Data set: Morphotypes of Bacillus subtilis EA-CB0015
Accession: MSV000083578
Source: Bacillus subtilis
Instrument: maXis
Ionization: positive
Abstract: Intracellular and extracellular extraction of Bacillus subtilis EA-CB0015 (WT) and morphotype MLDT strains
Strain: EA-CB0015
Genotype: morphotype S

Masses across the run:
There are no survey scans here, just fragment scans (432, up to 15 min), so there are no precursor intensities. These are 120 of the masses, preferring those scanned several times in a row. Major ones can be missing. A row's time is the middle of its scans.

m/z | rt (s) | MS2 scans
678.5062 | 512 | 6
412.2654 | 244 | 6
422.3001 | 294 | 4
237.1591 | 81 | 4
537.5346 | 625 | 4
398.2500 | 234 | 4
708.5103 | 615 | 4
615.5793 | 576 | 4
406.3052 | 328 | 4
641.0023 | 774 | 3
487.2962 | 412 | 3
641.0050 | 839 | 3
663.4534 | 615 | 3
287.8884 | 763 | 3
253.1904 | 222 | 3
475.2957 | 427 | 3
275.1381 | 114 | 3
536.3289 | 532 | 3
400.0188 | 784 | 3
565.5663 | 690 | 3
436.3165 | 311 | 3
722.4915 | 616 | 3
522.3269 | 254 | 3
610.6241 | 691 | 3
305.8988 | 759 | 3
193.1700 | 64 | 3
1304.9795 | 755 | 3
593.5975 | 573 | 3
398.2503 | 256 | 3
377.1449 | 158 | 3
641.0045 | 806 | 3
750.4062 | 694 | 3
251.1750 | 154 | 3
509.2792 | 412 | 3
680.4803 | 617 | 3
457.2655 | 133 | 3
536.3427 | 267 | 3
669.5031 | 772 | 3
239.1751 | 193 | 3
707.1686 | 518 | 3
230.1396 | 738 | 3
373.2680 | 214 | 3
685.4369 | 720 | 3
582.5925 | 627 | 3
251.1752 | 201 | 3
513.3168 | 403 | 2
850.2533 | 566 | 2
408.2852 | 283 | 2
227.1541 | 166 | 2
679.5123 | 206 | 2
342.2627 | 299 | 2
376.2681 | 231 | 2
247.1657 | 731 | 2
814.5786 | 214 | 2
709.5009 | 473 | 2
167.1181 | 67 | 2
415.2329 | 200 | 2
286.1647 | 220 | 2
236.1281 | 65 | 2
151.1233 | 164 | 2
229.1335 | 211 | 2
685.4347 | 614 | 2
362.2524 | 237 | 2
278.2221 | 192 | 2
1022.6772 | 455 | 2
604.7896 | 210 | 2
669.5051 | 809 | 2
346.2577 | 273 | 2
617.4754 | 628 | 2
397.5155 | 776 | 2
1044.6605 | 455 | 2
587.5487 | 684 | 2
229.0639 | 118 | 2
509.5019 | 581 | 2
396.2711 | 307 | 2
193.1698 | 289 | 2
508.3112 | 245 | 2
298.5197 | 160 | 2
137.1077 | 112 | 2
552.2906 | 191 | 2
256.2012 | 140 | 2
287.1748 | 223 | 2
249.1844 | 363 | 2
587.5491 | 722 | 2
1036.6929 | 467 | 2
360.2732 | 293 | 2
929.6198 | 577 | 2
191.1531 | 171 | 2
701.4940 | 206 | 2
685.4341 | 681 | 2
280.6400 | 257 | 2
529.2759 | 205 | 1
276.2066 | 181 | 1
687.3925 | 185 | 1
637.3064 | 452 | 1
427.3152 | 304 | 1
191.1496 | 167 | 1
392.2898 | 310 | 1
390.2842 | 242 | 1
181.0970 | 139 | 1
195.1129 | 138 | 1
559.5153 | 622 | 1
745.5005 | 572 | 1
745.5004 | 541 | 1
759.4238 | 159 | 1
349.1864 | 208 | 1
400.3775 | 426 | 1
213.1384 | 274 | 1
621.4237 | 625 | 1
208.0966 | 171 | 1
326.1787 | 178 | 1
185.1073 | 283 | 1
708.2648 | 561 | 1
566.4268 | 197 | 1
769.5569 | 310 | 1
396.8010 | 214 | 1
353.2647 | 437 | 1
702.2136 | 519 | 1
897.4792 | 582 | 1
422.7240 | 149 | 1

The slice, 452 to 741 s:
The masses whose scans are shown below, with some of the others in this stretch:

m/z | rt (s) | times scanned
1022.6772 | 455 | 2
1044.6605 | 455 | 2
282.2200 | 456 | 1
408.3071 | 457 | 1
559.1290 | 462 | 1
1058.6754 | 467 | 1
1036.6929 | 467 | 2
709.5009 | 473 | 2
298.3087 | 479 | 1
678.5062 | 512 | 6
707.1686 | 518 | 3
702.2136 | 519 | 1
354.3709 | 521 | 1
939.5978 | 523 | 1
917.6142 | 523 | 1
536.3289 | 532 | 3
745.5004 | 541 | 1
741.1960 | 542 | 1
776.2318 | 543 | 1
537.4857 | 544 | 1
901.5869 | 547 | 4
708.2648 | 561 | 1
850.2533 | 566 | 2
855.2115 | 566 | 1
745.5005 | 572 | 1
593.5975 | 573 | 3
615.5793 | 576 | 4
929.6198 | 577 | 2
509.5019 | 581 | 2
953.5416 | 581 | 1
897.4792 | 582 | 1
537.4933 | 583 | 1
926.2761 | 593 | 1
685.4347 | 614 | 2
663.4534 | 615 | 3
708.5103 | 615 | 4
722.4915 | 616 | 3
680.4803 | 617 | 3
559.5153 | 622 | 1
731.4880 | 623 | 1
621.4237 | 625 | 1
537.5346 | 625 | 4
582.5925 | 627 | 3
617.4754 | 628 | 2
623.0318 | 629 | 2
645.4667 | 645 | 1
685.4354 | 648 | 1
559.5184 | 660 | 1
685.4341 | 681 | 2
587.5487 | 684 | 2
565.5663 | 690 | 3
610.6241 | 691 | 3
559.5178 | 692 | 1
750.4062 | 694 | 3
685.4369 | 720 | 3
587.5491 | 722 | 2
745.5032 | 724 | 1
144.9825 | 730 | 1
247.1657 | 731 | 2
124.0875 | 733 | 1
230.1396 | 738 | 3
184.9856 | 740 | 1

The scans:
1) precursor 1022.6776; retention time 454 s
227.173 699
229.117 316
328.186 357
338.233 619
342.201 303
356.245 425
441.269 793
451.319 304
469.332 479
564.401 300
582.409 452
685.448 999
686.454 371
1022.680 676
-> Tentative: Surfactin B (C52H91N7O13, [M+H]+), CC(C)CCCCCCCCC1CC(=O)NC(CCC(=O)O)C(=O)NC(CC(C)C)C(=O)NC(CC(C)C)C(=O)NC(C(C)C)C(=O)NC(CC(=O)O)C(=O)NC(CC(C)C)C(=O)NC(CC(C)C)C(=O)O1, or a close isomer. The spectrum does not place double bonds or branches.

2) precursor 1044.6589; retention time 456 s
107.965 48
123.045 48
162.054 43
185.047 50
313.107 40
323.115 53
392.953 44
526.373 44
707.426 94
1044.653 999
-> Comes out with scan 1, and the two masses fit one molecule, C52H91N7O13, as [M+H]+ there and [M+Na]+ here. [M+Na]+ of C52H91N7O13; a weak lead is Surfactin B, CC(C)CCCCCCCCC1CC(=O)NC(CCC(=O)O)C(=O)NC(CC(C)C)C(=O)NC(CC(C)C)C(=O)NC(C(C)C)C(=O)NC(CC(=O)O)C(=O)NC(CC(C)C)C(=O)NC(CC(C)C)C(=O)O1 or something close to it. A better scan would help confirm this. (p = 0.67).
Structure candidates for C52H91N7O13 [M+Na]+, most likely first:
  Surfactin B, CC(C)CCCCCCCCC1CC(=O)NC(CCC(=O)O)C(=O)NC(CC(C)C)C(=O)NC(CC(C)C)C(=O)NC(C(C)C)C(=O)NC(CC(=O)O)C(=O)NC(CC(C)C)C(=O)NC(CC(C)C)C(=O)O1: 0.33
  Surfactin, CCCCCCCCCCCC1CC(=O)NC(CCC(=O)O)C(=O)NC(CC(C)C)C(=O)NC(CC(C)C)C(=O)NC(C(C)C)C(=O)NC(CC(=O)O)C(=O)NC(CC(C)C)C(=O)NC(CC(C)C)C(=O)O1: 0.04
  other: 0.63

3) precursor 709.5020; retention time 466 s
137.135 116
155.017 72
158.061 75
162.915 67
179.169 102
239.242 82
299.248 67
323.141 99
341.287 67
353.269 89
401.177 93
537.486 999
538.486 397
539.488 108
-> Fragments: 353.269 C21H37O4+, 341.287 C24H37O+. Likely formula C37H73O10P ([M+H]+, ion C37H74O10P+). (p = 0.85)

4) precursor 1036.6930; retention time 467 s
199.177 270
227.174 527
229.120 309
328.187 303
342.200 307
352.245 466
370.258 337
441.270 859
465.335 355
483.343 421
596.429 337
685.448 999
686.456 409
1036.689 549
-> Likely formula C53H93N7O13 ([M+H]+, ion C53H94N7O13+). (p = 0.98).
Structure candidates for C53H93N7O13 [M+H]+, most likely first:
  Surfactin C, CC(C)CCCCCCCCCC1CC(O)=NC(CCC(=O)O)C(O)=NC(CC(C)C)C(O)=NC(CC(C)C)C(O)=NC(C(C)C)C(O)=NC(CC(=O)O)C(O)=NC(CC(C)C)C(O)=NC(CC(C)C)C(=O)O1: 0.11
  CCCCCCCCCCCCC1CC(=O)NC(CCC(=O)O)C(=O)NC(CC(C)C)C(=O)NC(CC(C)C)C(=O)NC(C(C)C)C(=O)NC(CC(=O)O)C(=O)NC(CC(C)C)C(=O)NC(CC(C)C)C(=O)O1: 0.11
  CCC(C)CCCCCCCCC1CC(O)=NC(CCC(=O)O)C(O)=NC(CC(C)C)C(O)=NC(CC(C)C)C(O)=NC(C(C)C)C(O)=NC(CC(=O)O)C(O)=NC(CC(C)C)C(O)=NC(CC(C)C)C(=O)O1: 0.06
  CC(C)CCCCCCCCCCC1OC(=O)C(CC(C)C)NC(=O)C(CC(C)C)NC(=O)C(CC(=O)O)NC(=O)C(C(C)C)NC(=O)C(CC(C)C)NC(=O)C(CC(C)C)NC(=O)C(CCC(=O)O)NC1=O: 0.04
  other: 0.68

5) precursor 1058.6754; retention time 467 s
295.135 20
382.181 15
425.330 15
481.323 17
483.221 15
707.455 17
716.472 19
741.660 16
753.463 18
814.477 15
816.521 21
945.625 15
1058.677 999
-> Comes out with scan 4, and together they fit one molecule, C53H93N7O13, as [M+H]+ there and [M+Na]+ here. [M+Na]+ of C53H93N7O13; a weak lead is Surfactin C, CC(C)CCCCCCCCCC1CC(O)=NC(CCC(=O)O)C(O)=NC(CC(C)C)C(O)=NC(CC(C)C)C(O)=NC(C(C)C)C(O)=NC(CC(=O)O)C(O)=NC(CC(C)C)C(O)=NC(CC(C)C)C(=O)O1 or something close to it. (p = 0.65).
Structure candidates for C53H93N7O13 [M+Na]+, most likely first:
  Surfactin C, CC(C)CCCCCCCCCC1CC(O)=NC(CCC(=O)O)C(O)=NC(CC(C)C)C(O)=NC(CC(C)C)C(O)=NC(C(C)C)C(O)=NC(CC(=O)O)C(O)=NC(CC(C)C)C(O)=NC(CC(C)C)C(=O)O1: 0.43
  other: 0.57

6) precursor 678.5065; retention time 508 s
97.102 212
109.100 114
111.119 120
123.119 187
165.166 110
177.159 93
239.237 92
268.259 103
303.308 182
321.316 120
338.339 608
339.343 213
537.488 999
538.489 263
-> Fragments: 537.488 C34H65O4+, 321.316 C22H41O+, 303.308 C22H39+, 97.102 C7H13+. [M+H]+ of PE 31:0, C36H72NO8P (rule-based lipid annotation).

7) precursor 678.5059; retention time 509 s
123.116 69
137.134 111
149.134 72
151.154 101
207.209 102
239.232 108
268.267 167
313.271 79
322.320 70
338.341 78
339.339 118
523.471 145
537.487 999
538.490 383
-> Fragments: 537.487 C34H65O4+, 523.471 C33H63O4+, 338.341 C22H44NO+, 268.267 C17H34NO+, 207.209 C15H27+, 137.134 C10H17+. phosphatidylethanolamine; PE 31:0; C36H72NO8P; [M+H]+.

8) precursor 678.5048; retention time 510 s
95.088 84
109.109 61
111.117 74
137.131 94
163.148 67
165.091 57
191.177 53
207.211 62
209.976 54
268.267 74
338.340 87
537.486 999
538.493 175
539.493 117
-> Assigned ions: 338.340 C22H44NO+, 163.148 C12H19+, 111.117 C8H15+. phosphatidylethanolamine; PE 31:0; C36H72NO8P; [M+H]+.

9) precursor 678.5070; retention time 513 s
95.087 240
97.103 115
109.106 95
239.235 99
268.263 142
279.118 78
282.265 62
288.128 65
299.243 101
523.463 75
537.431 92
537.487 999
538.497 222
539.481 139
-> Assigned ions: 537.487 C34H65O4+, 268.263 C17H34NO+, 95.087 C7H11+. Lipid: PE 31:0 (C36H72NO8P, [M+H]+).

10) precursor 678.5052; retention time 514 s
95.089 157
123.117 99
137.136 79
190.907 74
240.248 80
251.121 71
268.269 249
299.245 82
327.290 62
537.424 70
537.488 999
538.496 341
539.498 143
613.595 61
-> Assigned ions: 537.488 C34H65O4+, 327.290 C20H39O3+, 123.117 C9H15+. [M+H]+ of PE 31:0, C36H72NO8P (rule-based lipid annotation).

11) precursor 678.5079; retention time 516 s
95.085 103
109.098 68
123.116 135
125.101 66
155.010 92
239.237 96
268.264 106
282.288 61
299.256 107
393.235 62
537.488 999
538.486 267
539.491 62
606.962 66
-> Assigned product ions: 538.486 C33H64NO4+, 537.488 C34H65O4+, 299.256 C18H35O3+, 123.116 C9H15+. Fragments are those of a phosphatidylethanolamine. Mass fits PE 31:0, C36H72NO8P, as [M+H]+. Sum composition; the individual chains are not resolved.

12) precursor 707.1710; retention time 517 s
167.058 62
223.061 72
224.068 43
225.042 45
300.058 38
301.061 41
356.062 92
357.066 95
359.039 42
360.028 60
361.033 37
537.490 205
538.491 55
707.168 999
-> Likely siloxane background ion. A better scan would help confirm this. (p = 0.92)

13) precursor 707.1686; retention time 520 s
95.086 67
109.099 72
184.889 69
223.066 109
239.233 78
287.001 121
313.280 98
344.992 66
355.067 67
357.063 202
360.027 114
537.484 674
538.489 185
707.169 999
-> Likely siloxane background ion. A better scan would help confirm this. (p = 0.93)

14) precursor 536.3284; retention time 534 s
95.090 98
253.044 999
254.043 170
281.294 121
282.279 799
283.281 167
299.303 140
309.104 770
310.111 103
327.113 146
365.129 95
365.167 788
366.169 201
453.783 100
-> No confident formula. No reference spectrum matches.

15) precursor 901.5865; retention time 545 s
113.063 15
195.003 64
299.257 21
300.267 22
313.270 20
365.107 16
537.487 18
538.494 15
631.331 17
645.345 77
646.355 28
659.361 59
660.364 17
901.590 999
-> No confident formula. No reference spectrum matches.

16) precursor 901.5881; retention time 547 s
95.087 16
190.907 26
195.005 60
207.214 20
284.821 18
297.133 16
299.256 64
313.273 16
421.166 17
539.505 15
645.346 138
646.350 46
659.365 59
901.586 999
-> Small ions: 95.087 C7H11+. No confident formula. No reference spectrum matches.

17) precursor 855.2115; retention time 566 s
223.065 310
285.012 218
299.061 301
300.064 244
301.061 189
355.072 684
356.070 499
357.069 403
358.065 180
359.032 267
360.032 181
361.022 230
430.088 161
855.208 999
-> Likely siloxane background ion. (p = 0.95)

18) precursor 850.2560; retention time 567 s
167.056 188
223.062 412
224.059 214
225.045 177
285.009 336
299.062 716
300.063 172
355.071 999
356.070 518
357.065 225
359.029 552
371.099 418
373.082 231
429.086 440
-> Likely siloxane background ion. (p = 0.95)

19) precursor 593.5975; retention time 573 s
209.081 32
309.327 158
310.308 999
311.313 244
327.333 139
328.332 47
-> Ion formula C38H77N2O2+; adduct and structure open. A better scan would help confirm this.

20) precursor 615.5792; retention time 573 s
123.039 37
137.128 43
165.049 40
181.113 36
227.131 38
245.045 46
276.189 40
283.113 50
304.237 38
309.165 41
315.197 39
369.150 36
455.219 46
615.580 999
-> Ion formula C38H76N2NaO2+; adduct and structure open. This ion alone may not settle the call.

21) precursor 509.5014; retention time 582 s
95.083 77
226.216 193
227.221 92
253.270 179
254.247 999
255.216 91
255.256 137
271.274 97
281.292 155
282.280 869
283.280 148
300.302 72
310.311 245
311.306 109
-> Fragments: 311.306 C19H39N2O+, 310.311 C20H40NO+, 282.280 C18H36NO+, 271.274 C16H35N2O+, 254.247 C16H32NO+, 226.216 C14H28NO+. Likely formula C32H64N2O2 ([M+H]+, ion C32H65N2O2+). (p = 0.93). Likely class: Fatty Acyls.
Structure candidates for C32H64N2O2 [M+H]+, most likely first:
  N-[2-(tetradecanoylamino)ethyl]hexadecanamide, CCCCCCCCCCCCCCCC(=O)NCCNC(=O)CCCCCCCCCCCCC: 0.50
  other: 0.50

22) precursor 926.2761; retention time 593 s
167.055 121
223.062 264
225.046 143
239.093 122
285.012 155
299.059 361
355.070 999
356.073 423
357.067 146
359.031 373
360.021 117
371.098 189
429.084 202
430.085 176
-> Likely siloxane background ion. (p = 0.95)

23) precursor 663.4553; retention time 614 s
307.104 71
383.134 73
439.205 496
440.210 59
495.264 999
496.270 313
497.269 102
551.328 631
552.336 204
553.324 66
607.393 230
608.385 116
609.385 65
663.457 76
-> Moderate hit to Tris(2,4-di-tert-butylphenyl)phosphate, c1(C(C)(C)C)ccc(OP(=O)(Oc2ccc(C(C)(C)C)cc2C(C)(C)C)Oc2ccc(C(C)(C)C)cc2C(C)(C)C)c(C(C)(C)C)c1; C42H63O4P as [M+H]+. The formula is firmer than the structure.

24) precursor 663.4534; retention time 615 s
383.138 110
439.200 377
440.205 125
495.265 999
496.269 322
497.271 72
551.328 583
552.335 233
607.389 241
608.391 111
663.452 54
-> Assigned ions: 607.389 C38H56O4P+, 551.328 C34H48O4P+, 495.265 C30H40O4P+. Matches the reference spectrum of Tris(2,4-di-tert-butylphenyl)phosphate. Formula C42H63O4P, ion [M+H]+, structure CC(C)(C)c1ccc(OP(=O)(Oc2ccc(C(C)(C)C)cc2C(C)(C)C)Oc2ccc(C(C)(C)C)cc2C(C)(C)C)c(C(C)(C)C)c1.

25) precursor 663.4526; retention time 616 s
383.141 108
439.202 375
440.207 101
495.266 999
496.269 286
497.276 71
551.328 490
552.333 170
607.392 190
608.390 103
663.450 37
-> Assigned product ions: 551.328 C34H48O4P+, 495.266 C30H40O4P+. Tris(2,4-di-tert-butylphenyl)phosphate, C42H63O4P, [M+H]+, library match (level 2). SMILES CC(C)(C)c1cc(C(C)(C)C)ccc1OP(=O)(Oc1ccc(C(C)(C)C)cc1C(C)(C)C)Oc1ccc(C(C)(C)C)cc1C(C)(C)C

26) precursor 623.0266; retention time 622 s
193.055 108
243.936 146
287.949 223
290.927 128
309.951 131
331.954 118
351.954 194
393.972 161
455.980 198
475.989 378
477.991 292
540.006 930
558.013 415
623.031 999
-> Likely inorganic or metal-containing ion. A better scan would help confirm this. (p = 0.78)

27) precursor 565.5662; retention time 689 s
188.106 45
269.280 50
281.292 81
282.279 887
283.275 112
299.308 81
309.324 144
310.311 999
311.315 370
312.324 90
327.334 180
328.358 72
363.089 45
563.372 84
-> Fragments: 310.311 C20H40NO+, 283.275 C17H35N2O+, 282.279 C18H36NO+. Likely formula C36H72N2O2 ([M+H]+, ion C36H73N2O2+). (p = 0.95). Likely class: Fatty Acyls.
Structure candidates for C36H72N2O2 [M+H]+, most likely first:
  N-[2-(hexadecanoylamino)ethyl]octadecanamide, CCCCCCCCCCCCCCCCCC(=O)NCCNC(=O)CCCCCCCCCCCCCCC: 0.56
  other: 0.44

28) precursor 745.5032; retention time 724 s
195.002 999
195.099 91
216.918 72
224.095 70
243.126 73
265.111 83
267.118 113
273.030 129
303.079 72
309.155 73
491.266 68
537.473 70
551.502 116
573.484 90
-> Best ion formula, uncertain: C40H74O10P+. This ion alone may not settle the call. Much of the strong signal is not assigned to this ion.

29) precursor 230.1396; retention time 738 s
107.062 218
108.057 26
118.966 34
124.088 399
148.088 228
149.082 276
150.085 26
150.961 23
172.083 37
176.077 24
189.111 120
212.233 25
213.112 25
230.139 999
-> Fragment formulas: 149.082 C7H9N4+, 124.088 C6H10N3+. Ion formula C12H16N5+; adduct and structure open. (p = 1.00)

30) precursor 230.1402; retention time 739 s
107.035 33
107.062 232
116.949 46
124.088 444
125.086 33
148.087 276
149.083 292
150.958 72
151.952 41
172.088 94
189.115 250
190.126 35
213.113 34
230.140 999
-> Peaks explained: 149.083 C7H9N4+, 148.087 C8H10N3+, 124.088 C6H10N3+. Ion formula C12H16N5+; adduct and structure open. (p = 1.00)

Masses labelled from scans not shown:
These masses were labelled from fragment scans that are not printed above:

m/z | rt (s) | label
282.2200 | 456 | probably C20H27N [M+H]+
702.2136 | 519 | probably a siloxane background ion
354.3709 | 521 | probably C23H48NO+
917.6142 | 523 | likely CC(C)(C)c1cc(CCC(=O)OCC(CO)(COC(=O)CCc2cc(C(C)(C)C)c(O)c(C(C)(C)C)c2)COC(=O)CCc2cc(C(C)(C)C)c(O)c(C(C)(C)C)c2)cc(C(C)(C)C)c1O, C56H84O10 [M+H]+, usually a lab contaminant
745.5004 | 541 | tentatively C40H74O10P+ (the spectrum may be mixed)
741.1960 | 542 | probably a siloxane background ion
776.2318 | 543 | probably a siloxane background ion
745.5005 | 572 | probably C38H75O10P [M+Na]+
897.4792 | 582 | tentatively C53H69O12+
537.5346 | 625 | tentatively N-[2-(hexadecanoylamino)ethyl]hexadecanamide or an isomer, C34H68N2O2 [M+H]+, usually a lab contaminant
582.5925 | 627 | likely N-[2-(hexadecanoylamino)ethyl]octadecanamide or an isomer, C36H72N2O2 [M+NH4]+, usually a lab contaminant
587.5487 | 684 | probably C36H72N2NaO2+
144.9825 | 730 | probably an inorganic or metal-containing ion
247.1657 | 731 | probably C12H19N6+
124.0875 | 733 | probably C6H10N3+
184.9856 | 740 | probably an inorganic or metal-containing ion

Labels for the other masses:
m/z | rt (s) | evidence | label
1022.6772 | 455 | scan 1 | tentatively Surfactin B or an isomer, C52H91N7O13 [M+H]+
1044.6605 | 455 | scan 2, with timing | probably [M+Na]+ of the molecule that gives 1022.6772 (tentatively Surfactin B or an isomer)
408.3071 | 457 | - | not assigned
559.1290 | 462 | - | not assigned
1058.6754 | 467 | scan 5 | tentatively Surfactin C or an isomer, C53H93N7O13 [M+Na]+
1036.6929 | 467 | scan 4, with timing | probably [M+H]+ of the molecule that gives 1058.6754 (tentatively Surfactin C or an isomer)
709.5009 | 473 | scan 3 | probably C37H73O10P [M+H]+
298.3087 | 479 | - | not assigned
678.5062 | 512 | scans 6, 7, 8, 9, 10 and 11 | PE 31:0, C36H72NO8P [M+H]+
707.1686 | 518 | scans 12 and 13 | probably a siloxane background ion
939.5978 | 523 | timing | probably [M+Na]+ of the molecule that gives 917.6142 (C56H84O10), usually a lab contaminant
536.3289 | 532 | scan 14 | not assigned
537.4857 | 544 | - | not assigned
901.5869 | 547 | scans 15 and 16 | not assigned
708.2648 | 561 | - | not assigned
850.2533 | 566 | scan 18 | probably a siloxane background ion
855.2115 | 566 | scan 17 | probably a siloxane background ion
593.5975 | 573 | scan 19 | probably C38H77N2O2+
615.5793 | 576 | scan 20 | probably C38H76N2NaO2+
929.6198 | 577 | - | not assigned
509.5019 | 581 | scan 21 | probably C32H64N2O2 [M+H]+
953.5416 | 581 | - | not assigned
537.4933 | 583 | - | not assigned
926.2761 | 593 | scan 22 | probably a siloxane background ion
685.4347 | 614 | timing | probably [M+Na]+ of the molecule that gives 663.4534 (putatively Tris(2,4-di-tert-butylphenyl)phosphate), usually a lab contaminant
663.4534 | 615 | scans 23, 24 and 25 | putatively Tris(2,4-di-tert-butylphenyl)phosphate, C42H63O4P [M+H]+, usually a lab contaminant
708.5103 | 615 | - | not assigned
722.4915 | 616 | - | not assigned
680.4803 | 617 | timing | probably [M+NH4]+ of the molecule that gives 663.4534 (putatively Tris(2,4-di-tert-butylphenyl)phosphate), usually a lab contaminant
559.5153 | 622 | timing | probably [M+Na]+ of the molecule that gives 537.5346 (tentatively N-[2-(hexadecanoylamino)ethyl]hexadecanamide or an isomer), usually a lab contaminant
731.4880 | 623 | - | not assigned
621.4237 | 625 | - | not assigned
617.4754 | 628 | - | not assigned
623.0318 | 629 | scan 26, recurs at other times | probably an inorganic or metal-containing ion (perhaps background, or a peak's tail)
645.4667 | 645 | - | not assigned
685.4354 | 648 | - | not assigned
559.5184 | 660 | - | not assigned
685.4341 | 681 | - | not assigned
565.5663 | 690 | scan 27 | probably C36H72N2O2 [M+H]+
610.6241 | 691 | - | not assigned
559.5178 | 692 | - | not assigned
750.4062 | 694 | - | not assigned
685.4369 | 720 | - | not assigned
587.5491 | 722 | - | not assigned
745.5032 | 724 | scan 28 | tentatively C40H74O10P+ (the spectrum may be mixed)
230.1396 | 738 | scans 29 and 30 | C12H16N5+

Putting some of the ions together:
- At 455 s, 2 masses probably come from one molecule, tentatively Surfactin B or an isomer (C52H91N7O13): 1022.6772 [M+H]+ and 1044.6605 [M+Na]+.
- At 467 s, 2 masses probably come from one molecule, tentatively Surfactin C or an isomer (C53H93N7O13): 1058.6754 [M+Na]+ and 1036.6929 [M+H]+.
- At 523 s, 2 masses probably come from one molecule, likely CC(C)(C)c1cc(CCC(=O)OCC(CO)(COC(=O)CCc2cc(C(C)(C)C)c(O)c(C(C)(C)C)c2)COC(=O)CCc2cc(C(C)(C)C)c(O)c(C(C)(C)C)c2)cc(C(C)(C)C)c1O (C56H84O10), usually a lab contaminant: 917.6142 [M+H]+ and 939.5978 [M+Na]+.
- At 615 s, 3 masses probably come from one molecule, putatively Tris(2,4-di-tert-butylphenyl)phosphate (C42H63O4P), usually a lab contaminant: 663.4534 [M+H]+, 685.4347 [M+Na]+ and 680.4803 [M+NH4]+.
- At 625 s, 2 masses probably come from one molecule, tentatively N-[2-(hexadecanoylamino)ethyl]hexadecanamide or an isomer (C34H68N2O2), usually a lab contaminant: 537.5346 [M+H]+ and 559.5153 [M+Na]+.